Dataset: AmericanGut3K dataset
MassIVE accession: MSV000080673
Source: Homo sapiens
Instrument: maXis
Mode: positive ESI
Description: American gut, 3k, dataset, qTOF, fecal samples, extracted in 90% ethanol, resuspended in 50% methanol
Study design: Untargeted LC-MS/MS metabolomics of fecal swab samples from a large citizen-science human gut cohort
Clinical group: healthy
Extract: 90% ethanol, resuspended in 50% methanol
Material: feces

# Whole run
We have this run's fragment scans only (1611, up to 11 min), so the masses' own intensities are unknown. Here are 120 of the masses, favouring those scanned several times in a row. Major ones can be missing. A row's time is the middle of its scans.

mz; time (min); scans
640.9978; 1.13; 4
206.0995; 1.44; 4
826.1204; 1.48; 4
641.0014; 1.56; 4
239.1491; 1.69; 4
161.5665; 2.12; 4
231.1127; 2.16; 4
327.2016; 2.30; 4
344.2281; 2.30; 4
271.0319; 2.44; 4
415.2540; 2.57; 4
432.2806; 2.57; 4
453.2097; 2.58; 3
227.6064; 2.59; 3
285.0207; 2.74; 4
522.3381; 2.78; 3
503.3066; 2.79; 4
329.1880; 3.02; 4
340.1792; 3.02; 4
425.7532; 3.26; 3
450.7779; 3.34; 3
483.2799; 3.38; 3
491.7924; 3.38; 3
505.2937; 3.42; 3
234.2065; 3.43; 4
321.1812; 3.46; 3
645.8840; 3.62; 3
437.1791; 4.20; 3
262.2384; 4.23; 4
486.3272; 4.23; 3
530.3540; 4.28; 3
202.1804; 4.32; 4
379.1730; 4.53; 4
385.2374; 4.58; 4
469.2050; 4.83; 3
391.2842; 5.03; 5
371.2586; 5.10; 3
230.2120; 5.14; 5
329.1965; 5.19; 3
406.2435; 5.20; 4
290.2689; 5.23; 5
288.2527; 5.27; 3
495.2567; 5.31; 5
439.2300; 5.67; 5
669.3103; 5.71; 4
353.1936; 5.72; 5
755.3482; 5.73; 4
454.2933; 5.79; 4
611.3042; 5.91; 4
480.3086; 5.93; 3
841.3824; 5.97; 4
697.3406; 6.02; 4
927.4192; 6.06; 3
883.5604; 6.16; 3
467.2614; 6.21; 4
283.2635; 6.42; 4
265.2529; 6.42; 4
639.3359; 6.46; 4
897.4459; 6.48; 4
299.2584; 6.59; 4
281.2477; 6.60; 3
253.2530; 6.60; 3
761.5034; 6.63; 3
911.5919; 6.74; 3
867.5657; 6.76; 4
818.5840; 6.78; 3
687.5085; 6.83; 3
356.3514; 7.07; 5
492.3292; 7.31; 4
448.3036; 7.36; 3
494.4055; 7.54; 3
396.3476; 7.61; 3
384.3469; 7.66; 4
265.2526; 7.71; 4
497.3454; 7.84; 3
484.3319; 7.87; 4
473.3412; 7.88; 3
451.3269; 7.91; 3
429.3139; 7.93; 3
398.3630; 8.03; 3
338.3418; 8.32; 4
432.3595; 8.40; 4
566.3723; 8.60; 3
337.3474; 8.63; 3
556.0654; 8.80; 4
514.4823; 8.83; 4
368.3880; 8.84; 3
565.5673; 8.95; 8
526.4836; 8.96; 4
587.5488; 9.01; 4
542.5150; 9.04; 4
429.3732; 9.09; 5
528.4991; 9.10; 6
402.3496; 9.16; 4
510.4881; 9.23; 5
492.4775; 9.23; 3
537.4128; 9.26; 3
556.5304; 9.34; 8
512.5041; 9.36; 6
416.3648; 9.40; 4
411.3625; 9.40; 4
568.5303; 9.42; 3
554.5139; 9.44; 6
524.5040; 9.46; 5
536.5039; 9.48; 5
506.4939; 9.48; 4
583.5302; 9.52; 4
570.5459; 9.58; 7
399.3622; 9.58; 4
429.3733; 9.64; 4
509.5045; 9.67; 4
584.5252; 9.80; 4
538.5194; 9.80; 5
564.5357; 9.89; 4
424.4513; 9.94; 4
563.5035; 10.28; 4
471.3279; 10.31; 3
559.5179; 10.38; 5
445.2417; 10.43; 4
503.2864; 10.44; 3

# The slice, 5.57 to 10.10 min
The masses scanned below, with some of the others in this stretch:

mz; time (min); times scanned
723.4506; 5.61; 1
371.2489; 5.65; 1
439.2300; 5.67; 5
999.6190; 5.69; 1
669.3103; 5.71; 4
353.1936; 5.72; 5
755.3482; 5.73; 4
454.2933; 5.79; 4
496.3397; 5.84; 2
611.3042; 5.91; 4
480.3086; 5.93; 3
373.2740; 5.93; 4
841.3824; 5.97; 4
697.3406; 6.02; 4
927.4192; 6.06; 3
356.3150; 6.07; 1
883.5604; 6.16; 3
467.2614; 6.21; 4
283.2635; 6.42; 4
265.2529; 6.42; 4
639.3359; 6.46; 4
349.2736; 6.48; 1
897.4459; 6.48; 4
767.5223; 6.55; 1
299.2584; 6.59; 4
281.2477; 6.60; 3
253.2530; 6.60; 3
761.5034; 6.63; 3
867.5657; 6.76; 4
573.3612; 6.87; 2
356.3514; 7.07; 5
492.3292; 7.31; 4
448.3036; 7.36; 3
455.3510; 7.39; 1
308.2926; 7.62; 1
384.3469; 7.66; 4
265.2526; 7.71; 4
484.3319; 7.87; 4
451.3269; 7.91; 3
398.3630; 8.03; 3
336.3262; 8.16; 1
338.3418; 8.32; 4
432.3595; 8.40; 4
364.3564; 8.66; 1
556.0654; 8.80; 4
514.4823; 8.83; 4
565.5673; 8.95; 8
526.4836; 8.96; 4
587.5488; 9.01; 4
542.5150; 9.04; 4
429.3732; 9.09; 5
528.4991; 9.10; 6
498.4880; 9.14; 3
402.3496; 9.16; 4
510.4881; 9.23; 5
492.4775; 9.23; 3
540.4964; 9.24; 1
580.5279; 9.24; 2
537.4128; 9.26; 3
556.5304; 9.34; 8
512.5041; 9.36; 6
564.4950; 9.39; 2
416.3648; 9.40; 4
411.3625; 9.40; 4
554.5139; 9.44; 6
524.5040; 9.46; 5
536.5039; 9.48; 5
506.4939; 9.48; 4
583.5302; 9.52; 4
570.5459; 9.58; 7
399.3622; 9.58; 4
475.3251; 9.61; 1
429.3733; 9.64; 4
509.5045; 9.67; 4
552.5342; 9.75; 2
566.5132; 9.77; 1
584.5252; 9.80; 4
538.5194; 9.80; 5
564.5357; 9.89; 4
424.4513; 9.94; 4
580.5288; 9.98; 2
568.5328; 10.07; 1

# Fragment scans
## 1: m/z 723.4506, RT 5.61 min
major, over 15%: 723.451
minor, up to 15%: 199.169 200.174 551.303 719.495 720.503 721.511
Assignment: Tentatively CCCCCCCCCC(=O)OCCOCCOCCOCCOCCOCCOCCOCCOCCOCCOCCOCCO (C34H68O14, [M+Na]+). Likely class: Fatty Acyls. This ion alone may not settle the call.
Annotated peaks: 723.451 precursor; 551.303 C24H48NaO12+ loss of C10H20O2; 199.169 C12H23O2+

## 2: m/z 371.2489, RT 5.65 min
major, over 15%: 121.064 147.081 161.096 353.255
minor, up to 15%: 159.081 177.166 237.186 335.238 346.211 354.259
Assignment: Not annotated.

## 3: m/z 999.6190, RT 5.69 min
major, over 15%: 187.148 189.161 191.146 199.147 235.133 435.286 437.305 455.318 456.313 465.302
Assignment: No confident match or formula.

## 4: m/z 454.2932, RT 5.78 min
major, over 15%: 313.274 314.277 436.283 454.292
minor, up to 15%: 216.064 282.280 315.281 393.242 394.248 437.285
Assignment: Level 3: LPE 16:0 | C21H44NO7P | [M+H]+.
Annotated peaks: 454.292 precursor; 436.283 C21H43NO6P+ loss of H2O; 393.242 C19H38O6P+ loss of C2H7NO; 313.274 C19H37O3+ loss of C2H8NO4P; 282.280 C18H36NO+ loss of C3H9O6P

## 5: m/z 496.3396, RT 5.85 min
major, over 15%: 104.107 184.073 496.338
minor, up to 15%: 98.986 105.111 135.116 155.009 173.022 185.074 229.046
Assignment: Level 3: LPC 16:0 | C24H50NO7P | [M+H]+.
Annotated peaks: 496.338 precursor; 229.046 C6H14O7P+; 184.073 C5H15NO4P+; 155.009 C3H8O5P+; 135.116 C10H15+; 104.107 C5H14NO+

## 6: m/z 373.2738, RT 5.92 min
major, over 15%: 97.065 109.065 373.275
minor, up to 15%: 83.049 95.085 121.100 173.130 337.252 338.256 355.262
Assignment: Composition C24H37O3+; not identified further. Likely class: Steroids and steroid derivatives.
Annotated peaks: 373.275 precursor; 355.262 C24H35O2+ loss of H2O; 337.252 C24H33O+ loss of 2 H2O; 121.100 C9H13+; 109.065 C7H9O+; 97.065 C6H9O+; 95.085 C7H11+; 83.049 C5H7O+
Structure candidates for C24H36O3 [M+H]+, most likely first: CC(=O)OCC(C)C1CCC2C3CCC4=CC(=O)CCC4(C)C3CCC12C (0.14); CC1CC2=CC(=O)CCC2(C)C2CCC3(C)C(CCC3C3(C)OCCO3)C12 (0.06); CC(C)(C)C(=O)OC1CCC2C3CCC4=CC(=O)CCC4(C)C3CCC12C (0.04); COC(=O)CC(C)C1CCC2C3CCC4=CC(=O)CCC4(C)C3CCC12C (0.03); not listed (0.73)

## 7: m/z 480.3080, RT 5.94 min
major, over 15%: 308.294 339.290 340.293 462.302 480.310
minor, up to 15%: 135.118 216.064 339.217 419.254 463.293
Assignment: LPE 18:1, C23H46NO7P, [M+H]+; lysophosphatidylethanolamine by its class-specific fragments.
Annotated peaks: 480.310 precursor; 419.254 C21H40O6P+ loss of C2H7NO; 339.290 C21H39O3+ loss of C2H8NO4P; 308.294 C20H38NO+ loss of C3H9O6P

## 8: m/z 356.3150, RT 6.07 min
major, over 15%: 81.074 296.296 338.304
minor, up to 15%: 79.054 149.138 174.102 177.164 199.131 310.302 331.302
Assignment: Mass differences fit H2O to 338.304. Small ions: 79.054 C6H7+.

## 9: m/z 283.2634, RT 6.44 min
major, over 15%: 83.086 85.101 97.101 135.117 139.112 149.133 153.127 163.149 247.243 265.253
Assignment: Composition C18H35O2+; not identified further.
Annotated peaks: 265.253 C18H33O+ loss of H2O; 247.243 C18H31+ loss of 2 H2O; 153.127 C10H17O+ loss of C8H18O; 149.133 C11H17+; 139.112 C9H15O+ loss of C9H20O; 135.117 C10H15+; 97.101 C7H13+ loss of C11H22O2; 85.101 C6H13+ loss of C12H22O2; 83.086 C6H11+

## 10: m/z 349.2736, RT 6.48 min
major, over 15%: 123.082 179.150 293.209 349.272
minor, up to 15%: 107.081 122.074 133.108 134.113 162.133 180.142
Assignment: Best ion formula, uncertain: C22H37O3+.

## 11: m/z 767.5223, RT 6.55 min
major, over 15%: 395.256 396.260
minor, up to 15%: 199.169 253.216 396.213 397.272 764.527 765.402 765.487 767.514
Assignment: Best ion formula, uncertain: C48H72NaO6+.
Annotated peaks: 767.514 precursor; 199.169 C12H23O2+

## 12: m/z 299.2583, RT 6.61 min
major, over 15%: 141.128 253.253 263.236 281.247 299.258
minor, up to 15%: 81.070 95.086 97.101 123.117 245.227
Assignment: Composition C18H35O3+; not identified further. Likely class: Fatty Acyls.
Annotated peaks: 299.258 precursor; 281.247 C18H33O2+ loss of H2O; 263.236 C18H31O+ loss of 2 H2O; 253.253 C17H33O+ loss of CH2O2; 245.227 C18H29+ loss of 3 H2O; 141.128 C9H17O+ loss of C9H18O2; 123.117 C9H15+ loss of C9H20O3; 97.101 C7H13+; 95.086 C7H11+; 81.070 C6H9+

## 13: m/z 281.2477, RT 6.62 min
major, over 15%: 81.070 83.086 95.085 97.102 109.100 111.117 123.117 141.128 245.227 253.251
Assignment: Composition C18H33O2+; not identified further.
Annotated peaks: 253.251 C17H33O+ loss of CO; 245.227 C18H29+ loss of 2 H2O; 141.128 C9H17O+ loss of C9H16O; 123.117 C9H15+ loss of C9H18O2; 111.117 C8H15+ loss of C10H18O2; 97.102 C7H13+ loss of C11H20O2; 95.085 C7H11+ loss of C11H22O2; 83.086 C6H11+ loss of C12H22O2; 81.070 C6H9+

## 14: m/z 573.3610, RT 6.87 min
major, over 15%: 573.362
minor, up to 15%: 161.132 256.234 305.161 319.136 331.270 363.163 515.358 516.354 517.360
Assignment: C28H54NaO10+; most likely C28H54O10 as [M+Na]+. No structure assigned.
Annotated peaks: 573.362 precursor; 161.132 C12H17+
Structure candidates for C28H54O10 [M+Na]+, most likely first: CCCCCCCCCCCCCC(=O)OCCOCCOCCOCCOCCOCCOCC(=O)O (in silico) (0.22); not listed (0.78)

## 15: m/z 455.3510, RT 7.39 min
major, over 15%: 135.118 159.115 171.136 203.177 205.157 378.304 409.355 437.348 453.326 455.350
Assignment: Composition C30H47O3+; not identified further. Much of the strong signal is not assigned to this ion.

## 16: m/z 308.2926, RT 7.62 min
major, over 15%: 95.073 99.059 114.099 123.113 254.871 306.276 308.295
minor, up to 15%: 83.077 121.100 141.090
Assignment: Best ion formula, uncertain: C20H38NO+. This scan alone may not settle the call.

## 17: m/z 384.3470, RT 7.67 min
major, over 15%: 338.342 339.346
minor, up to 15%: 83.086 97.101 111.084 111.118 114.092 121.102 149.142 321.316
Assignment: C23H46NO3+; most likely C23H45NO3 as [M+H]+. No structure assigned.
Annotated peaks: 338.342 C22H44NO+ loss of CH2O2; 321.316 C22H41O+ loss of CH5NO2; 114.092 C6H12NO+; 111.118 C8H15+; 97.101 C7H13+; 83.086 C6H11+

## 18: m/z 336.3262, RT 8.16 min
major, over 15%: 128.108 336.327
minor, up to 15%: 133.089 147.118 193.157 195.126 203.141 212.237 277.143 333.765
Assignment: Best ion formula, uncertain: C22H42NO+. This scan alone may not settle the call.

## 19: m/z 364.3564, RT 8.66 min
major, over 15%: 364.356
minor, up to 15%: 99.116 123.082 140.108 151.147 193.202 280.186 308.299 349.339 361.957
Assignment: Best ion formula, uncertain: C24H46NO+.

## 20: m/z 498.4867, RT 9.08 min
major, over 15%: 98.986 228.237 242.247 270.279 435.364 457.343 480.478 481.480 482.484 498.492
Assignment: Best ion formula, uncertain: C31H64NO3+. Much of the strong signal is not assigned to this ion.

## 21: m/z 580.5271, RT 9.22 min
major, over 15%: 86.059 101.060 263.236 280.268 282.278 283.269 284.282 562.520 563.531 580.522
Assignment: Small ions: 101.060 C5H9O2+, 86.059 C4H8NO+.

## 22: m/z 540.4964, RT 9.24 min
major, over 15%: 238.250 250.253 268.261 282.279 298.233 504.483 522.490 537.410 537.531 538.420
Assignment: Best ion formula, uncertain: C33H66NO4+.
Annotated peaks: 522.490 C33H64NO3+ loss of H2O; 282.279 C18H36NO+; 268.261 C17H34NO+; 250.253 C17H32N+

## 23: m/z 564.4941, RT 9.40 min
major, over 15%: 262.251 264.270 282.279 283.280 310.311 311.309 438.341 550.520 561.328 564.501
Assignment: A weak lead: Cer 33:0;O3, C33H67NO4, [M+Na]+. This ion alone may not settle the call.
Annotated peaks: 564.501 precursor; 310.311 C20H40NO+; 282.279 C18H36NO+; 264.270 C18H34N+

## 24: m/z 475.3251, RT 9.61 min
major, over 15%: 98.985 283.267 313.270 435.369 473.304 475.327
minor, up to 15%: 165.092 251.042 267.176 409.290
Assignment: Mass differences fit C6H10O5 to 313.270.

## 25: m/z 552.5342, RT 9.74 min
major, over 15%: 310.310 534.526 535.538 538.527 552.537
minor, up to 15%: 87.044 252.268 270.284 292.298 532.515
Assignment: A weak lead: Cer 35:1;O2, C35H69NO3, [M+H]+.

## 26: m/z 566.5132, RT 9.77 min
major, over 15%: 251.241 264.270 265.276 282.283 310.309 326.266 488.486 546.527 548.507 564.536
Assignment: Best ion formula, uncertain: C35H68NO4+. This scan alone may not settle the call.

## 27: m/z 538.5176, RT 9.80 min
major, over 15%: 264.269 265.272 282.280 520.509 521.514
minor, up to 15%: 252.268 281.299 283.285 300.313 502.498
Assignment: The fragments point to ceramide: Cer 18:1;O2/16:0, C34H67NO3, [M+H]+.
Annotated peaks: 520.509 C34H66NO2+ loss of H2O; 502.498 C34H64NO+ loss of 2 H2O; 282.280 C18H36NO+; 264.269 C18H34N+; 252.268 C17H34N+

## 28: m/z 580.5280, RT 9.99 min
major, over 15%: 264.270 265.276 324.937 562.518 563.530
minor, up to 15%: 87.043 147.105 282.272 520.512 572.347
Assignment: Composition C36H70NO4+; not identified further. This scan alone may not settle the call.

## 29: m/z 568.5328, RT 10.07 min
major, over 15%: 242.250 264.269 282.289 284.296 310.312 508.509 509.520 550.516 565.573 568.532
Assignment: Best ion formula, uncertain: C35H70NO4+. This scan alone may not settle the call.

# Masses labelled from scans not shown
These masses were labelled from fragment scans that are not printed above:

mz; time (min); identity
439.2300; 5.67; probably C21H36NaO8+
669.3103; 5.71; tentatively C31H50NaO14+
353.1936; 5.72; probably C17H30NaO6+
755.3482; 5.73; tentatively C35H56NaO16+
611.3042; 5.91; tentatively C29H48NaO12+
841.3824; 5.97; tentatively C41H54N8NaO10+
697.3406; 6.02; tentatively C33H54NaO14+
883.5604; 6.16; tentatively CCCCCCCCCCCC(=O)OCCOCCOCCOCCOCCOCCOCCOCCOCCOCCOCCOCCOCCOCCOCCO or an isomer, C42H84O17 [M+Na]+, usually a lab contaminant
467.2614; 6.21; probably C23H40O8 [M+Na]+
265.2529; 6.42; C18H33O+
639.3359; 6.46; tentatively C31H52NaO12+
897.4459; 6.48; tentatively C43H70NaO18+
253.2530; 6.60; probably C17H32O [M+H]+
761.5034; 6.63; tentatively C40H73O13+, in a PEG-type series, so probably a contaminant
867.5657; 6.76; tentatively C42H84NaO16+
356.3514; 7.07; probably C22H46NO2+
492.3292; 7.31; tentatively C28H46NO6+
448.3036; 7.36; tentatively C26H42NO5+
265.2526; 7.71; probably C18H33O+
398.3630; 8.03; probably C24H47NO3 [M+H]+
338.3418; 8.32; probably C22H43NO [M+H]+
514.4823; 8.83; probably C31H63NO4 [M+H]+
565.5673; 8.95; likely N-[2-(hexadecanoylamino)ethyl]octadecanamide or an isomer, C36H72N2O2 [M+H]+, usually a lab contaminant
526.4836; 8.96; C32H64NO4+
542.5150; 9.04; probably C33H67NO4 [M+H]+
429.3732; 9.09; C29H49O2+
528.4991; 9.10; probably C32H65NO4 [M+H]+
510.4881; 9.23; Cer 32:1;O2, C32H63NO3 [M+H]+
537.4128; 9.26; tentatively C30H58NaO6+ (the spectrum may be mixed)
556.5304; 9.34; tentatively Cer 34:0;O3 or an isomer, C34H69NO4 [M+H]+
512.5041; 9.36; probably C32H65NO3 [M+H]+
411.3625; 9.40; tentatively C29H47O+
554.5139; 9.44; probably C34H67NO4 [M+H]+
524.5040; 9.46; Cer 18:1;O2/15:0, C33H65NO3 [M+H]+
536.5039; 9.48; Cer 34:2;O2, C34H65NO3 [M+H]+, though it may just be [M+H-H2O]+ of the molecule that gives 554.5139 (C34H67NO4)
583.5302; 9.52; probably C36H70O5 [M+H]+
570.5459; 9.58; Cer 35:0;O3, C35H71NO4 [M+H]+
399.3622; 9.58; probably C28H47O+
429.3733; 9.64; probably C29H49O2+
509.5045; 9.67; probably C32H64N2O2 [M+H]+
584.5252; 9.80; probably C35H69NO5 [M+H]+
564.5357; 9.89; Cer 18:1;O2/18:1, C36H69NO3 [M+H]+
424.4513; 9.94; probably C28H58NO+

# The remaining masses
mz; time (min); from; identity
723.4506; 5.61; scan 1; tentatively CCCCCCCCCC(=O)OCCOCCOCCOCCOCCOCCOCCOCCOCCOCCOCCOCCO, C34H68O14 [M+Na]+, usually a lab contaminant
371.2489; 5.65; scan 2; not assigned
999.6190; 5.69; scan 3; not assigned
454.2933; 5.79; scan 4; LPE 16:0, C21H44NO7P [M+H]+
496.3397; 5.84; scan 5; LPC 16:0, C24H50NO7P [M+H]+
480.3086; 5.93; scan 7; LPE 18:1, C23H46NO7P [M+H]+
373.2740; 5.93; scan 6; C24H37O3+
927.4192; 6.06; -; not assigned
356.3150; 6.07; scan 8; not assigned
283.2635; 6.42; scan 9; C18H35O2+
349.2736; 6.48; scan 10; tentatively C22H37O3+
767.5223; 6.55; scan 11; tentatively C48H72NaO6+
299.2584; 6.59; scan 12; C18H35O3+
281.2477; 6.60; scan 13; C18H33O2+
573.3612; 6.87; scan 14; probably C28H54O10 [M+Na]+
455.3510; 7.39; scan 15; probably C30H47O3+ (the spectrum may be mixed)
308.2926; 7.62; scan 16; tentatively C20H38NO+
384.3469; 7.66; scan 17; probably C23H45NO3 [M+H]+
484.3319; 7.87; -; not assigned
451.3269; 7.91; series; likely an ethoxylated polymer, one of a series 44.026 Da apart in neutral mass
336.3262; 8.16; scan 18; tentatively C22H42NO+
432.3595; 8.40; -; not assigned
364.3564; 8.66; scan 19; tentatively C24H46NO+
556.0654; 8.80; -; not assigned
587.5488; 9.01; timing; probably [M+Na]+ of the molecule that gives 565.5673 (likely N-[2-(hexadecanoylamino)ethyl]octadecanamide or an isomer), usually a lab contaminant
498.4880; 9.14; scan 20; tentatively C31H64NO3+ (the spectrum may be mixed)
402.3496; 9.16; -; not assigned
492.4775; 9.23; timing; probably [M+H-H2O]+ of the molecule that gives 510.4881 (Cer 32:1;O2)
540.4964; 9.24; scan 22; tentatively C33H66NO4+
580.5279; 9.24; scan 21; not assigned
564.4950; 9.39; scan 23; tentatively Cer 33:0;O3, C33H67NO4 [M+Na]+
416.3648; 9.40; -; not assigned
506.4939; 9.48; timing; probably [M+H-H2O]+ of the molecule that gives 524.5040 (Cer 18:1;O2/15:0)
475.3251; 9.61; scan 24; not assigned
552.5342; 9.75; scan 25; tentatively Cer 35:1;O2, C35H69NO3 [M+H]+
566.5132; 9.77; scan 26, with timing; probably [M+H-H2O]+ of the molecule that gives 584.5252 (C35H69NO5)
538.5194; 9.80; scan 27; Cer 18:1;O2/16:0, C34H67NO3 [M+H]+
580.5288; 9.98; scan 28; probably C36H70NO4+
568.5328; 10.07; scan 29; tentatively C35H70NO4+

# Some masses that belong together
- At 8.95 min, 2 masses probably come from one molecule, likely N-[2-(hexadecanoylamino)ethyl]octadecanamide or an isomer (C36H72N2O2), usually a lab contaminant: 565.5673 [M+H]+ and 587.5488 [M+Na]+.
- At 9.23 min, 2 masses probably come from one molecule, Cer 32:1;O2 (C32H63NO3): 510.4881 [M+H]+ and 492.4775 [M+H-H2O]+.
- At 9.46 min, 2 masses probably come from one molecule, Cer 18:1;O2/15:0 (C33H65NO3): 524.5040 [M+H]+ and 506.4939 [M+H-H2O]+.
- At 9.80 min, 2 masses probably come from one molecule, C35H69NO5: 584.5252 [M+H]+ and 566.5132 [M+H-H2O]+.